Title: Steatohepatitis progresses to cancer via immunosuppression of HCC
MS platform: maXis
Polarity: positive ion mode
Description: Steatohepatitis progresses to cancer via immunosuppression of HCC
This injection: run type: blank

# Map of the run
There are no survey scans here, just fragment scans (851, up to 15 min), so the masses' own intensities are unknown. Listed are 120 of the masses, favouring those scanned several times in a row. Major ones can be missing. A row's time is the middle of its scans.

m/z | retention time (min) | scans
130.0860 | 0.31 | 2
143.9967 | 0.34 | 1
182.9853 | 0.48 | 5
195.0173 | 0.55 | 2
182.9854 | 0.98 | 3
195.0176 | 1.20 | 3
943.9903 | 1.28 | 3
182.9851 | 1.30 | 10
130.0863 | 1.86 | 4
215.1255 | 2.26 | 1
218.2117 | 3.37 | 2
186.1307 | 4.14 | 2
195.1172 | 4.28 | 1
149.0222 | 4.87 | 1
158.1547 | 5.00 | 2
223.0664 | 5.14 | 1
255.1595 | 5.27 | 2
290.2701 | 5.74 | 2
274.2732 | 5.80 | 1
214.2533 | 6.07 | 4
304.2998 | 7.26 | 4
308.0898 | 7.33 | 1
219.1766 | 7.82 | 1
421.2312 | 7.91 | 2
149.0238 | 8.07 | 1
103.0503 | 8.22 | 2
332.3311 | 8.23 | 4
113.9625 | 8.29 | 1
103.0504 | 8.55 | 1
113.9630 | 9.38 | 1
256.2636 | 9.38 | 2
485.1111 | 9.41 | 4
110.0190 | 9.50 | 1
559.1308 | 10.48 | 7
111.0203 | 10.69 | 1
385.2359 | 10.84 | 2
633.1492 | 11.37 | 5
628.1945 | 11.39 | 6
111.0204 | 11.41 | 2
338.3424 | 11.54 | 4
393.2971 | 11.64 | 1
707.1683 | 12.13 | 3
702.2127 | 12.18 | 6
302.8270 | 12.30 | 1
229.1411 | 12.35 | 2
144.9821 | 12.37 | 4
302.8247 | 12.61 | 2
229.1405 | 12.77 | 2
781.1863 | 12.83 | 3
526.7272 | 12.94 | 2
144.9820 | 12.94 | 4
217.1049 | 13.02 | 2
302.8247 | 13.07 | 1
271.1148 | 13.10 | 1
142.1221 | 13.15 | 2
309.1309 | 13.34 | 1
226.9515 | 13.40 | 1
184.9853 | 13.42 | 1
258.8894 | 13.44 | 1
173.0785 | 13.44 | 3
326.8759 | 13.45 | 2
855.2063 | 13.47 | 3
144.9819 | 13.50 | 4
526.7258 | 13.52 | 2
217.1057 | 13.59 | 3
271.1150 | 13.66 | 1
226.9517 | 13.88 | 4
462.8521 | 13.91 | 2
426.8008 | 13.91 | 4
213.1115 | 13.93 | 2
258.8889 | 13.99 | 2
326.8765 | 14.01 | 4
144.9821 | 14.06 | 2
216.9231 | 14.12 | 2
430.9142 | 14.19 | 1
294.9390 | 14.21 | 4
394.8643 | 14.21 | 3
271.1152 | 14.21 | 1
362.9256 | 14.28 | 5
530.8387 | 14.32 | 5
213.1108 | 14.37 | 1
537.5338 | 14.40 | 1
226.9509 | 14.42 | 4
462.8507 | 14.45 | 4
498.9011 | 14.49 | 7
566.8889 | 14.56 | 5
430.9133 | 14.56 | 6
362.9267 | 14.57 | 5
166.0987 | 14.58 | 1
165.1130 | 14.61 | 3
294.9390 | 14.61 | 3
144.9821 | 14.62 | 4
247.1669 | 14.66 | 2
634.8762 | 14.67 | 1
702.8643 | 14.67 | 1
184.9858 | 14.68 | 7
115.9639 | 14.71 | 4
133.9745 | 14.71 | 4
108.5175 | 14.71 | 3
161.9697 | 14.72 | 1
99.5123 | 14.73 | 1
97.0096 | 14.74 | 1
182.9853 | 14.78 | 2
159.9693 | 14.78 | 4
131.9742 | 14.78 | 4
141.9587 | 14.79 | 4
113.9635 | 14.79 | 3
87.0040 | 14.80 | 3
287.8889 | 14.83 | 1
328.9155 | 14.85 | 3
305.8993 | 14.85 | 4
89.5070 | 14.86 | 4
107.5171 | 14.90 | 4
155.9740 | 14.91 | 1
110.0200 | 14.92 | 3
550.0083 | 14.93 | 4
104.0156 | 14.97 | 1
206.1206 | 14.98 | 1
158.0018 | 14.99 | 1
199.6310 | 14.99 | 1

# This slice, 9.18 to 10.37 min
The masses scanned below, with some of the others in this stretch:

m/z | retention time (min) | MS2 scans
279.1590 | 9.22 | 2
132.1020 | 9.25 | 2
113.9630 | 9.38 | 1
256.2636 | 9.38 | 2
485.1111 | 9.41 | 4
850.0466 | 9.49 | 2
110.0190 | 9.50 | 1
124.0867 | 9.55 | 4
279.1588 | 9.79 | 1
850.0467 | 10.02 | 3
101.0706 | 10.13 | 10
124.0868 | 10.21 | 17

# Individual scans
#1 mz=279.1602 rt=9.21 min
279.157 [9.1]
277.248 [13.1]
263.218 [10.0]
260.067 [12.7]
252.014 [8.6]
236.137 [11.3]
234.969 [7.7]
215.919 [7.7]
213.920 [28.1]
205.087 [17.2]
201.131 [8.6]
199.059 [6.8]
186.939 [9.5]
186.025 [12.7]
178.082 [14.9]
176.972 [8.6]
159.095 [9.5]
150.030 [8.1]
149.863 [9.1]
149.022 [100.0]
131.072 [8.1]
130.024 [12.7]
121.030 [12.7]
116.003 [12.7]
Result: C16H23O4+; most likely C16H22O4 as [M+H]+. No structure assigned. (p = 0.71).
Peak assignments: m/z 279.157 C16H23O4+ (precursor); m/z 205.087 C12H13O3+; m/z 149.022 C8H5O3+
Structure candidates for C16H22O4 [M+H]+, most likely first: Dibutyl phthalate, CCCCOC(=O)c1ccccc1C(=O)OCCCC (30%); none of these (70%)

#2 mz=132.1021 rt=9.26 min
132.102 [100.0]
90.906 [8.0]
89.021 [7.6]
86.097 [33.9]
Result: C6H14NO2+; most likely C6H13NO2 as [M+H]+. No structure assigned. (p = 0.92).
Peak assignments: m/z 132.102 C6H14NO2+ (precursor); m/z 86.097 C5H12N+
Structure candidates for C6H13NO2 [M+H]+, most likely first: Isoleucine, CCC(C)C(N)C(=O)O (26%); Leucine, CC(C)CC(N)C(=O)O (5%); none of these (69%)

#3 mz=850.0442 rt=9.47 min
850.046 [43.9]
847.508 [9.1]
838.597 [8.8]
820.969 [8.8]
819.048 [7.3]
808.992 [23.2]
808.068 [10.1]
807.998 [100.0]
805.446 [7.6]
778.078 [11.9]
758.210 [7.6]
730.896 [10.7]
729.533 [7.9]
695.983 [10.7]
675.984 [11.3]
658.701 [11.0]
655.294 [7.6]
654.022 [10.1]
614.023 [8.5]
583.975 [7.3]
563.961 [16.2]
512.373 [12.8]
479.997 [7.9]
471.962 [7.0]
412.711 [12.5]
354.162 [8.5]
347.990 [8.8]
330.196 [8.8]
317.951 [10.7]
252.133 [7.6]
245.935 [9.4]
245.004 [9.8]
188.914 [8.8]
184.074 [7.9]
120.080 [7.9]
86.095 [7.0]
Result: Neutral losses: C3H6 to 807.998. Low-mass fragments fit 86.095 C5H12N+.

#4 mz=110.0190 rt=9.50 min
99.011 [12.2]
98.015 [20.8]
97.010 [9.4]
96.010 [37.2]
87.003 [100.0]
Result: Reads as inorganic or metal-containing ion. (p = 0.81)

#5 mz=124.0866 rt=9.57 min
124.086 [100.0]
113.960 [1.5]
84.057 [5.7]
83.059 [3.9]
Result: Ion formula C6H10N3+; adduct and structure open. (p = 0.98).
Peak assignments: m/z 124.086 C6H10N3+ (precursor); m/z 84.057 C3H6N3+; m/z 83.059 C4H7N2+

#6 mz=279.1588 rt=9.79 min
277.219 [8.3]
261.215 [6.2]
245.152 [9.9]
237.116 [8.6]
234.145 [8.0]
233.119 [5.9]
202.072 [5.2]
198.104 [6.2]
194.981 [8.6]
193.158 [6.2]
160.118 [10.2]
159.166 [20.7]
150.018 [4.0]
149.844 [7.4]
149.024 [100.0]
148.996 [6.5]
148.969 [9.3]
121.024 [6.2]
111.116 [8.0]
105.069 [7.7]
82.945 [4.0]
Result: C16H23O4+; most likely C16H22O4 as [M+H]+. No structure assigned. (p = 0.79).
Peak assignments: m/z 233.119 C14H17O3+; m/z 193.158 C13H21O+; m/z 149.024 C8H5O3+; m/z 111.116 C8H15+; m/z 105.069 C8H9+

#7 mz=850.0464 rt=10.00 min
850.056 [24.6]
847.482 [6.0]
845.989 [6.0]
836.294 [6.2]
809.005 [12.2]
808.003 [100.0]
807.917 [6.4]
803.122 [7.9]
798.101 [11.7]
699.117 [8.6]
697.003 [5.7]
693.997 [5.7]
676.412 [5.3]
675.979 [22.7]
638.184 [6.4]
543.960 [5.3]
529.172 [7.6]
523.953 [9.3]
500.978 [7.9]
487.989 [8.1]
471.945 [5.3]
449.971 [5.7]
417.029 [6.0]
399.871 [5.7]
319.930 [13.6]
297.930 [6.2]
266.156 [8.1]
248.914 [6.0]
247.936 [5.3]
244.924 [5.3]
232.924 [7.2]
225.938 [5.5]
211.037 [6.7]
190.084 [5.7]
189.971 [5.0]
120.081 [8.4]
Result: Neutral losses: C3H6 to 808.003. Low-mass fragments fit 120.081 C8H10N+.

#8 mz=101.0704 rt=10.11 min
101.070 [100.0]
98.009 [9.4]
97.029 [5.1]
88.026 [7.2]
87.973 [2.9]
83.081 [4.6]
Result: Tentative composition C4H9N2O+. This scan alone may not settle the call.

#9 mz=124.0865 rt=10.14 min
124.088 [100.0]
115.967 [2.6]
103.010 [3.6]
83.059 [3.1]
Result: Ion formula C6H10N3+; adduct and structure open. This scan alone may not settle the call.

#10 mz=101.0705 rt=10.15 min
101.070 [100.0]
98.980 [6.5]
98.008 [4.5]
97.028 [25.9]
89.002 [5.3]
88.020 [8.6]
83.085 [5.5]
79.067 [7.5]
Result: C4H9N2O+; most likely C4H8N2O as [M+H]+. No structure assigned.

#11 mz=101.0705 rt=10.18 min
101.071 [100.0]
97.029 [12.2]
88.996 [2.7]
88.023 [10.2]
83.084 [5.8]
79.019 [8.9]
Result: Tentative composition C4H9N2O+. This scan alone may not settle the call.

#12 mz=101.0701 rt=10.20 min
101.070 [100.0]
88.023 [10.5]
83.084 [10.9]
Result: Tentative composition C4H9N2O+. This scan alone may not settle the call.

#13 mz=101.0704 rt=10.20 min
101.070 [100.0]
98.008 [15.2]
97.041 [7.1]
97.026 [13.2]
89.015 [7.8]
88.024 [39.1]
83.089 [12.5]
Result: C4H9N2O+; most likely C4H8N2O as [M+H]+. No structure assigned.

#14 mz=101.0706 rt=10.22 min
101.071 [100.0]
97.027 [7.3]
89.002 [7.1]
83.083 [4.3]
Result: Tentative composition C4H9N2O+. This scan alone may not settle the call.

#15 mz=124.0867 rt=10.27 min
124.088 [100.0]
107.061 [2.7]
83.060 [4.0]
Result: Ion formula C6H10N3+; adduct and structure open. This scan alone may not settle the call. (p = 0.98).
Peak assignments: m/z 124.088 C6H10N3+ (precursor); m/z 107.061 C6H7N2+; m/z 83.060 C4H7N2+

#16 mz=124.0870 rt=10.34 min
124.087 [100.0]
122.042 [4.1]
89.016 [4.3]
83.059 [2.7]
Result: Ion formula C6H10N3+; adduct and structure open. This scan alone may not settle the call.

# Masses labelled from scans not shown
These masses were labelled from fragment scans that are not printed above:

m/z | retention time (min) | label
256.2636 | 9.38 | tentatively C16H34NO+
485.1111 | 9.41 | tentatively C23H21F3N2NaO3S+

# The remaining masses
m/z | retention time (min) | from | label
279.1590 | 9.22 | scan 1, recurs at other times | probably C16H22O4 [M+H]+ (perhaps background, or a peak's tail)
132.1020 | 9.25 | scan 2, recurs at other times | probably C6H13NO2 [M+H]+ (perhaps background, or a peak's tail)
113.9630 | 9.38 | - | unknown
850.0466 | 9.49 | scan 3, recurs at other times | unknown (perhaps background, or a peak's tail)
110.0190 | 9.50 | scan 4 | probably an inorganic or metal-containing ion
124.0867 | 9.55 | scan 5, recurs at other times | C6H10N3+ (perhaps background, or a peak's tail)
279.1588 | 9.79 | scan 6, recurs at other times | probably C16H22O4 [M+H]+ (perhaps background, or a peak's tail)
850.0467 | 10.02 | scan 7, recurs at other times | unknown (perhaps background, or a peak's tail)
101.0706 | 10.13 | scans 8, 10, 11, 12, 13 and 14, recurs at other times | probably C4H8N2O [M+H]+ (perhaps background, or a peak's tail)
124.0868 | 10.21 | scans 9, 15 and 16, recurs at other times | probably C6H10N3+ (perhaps background, or a peak's tail)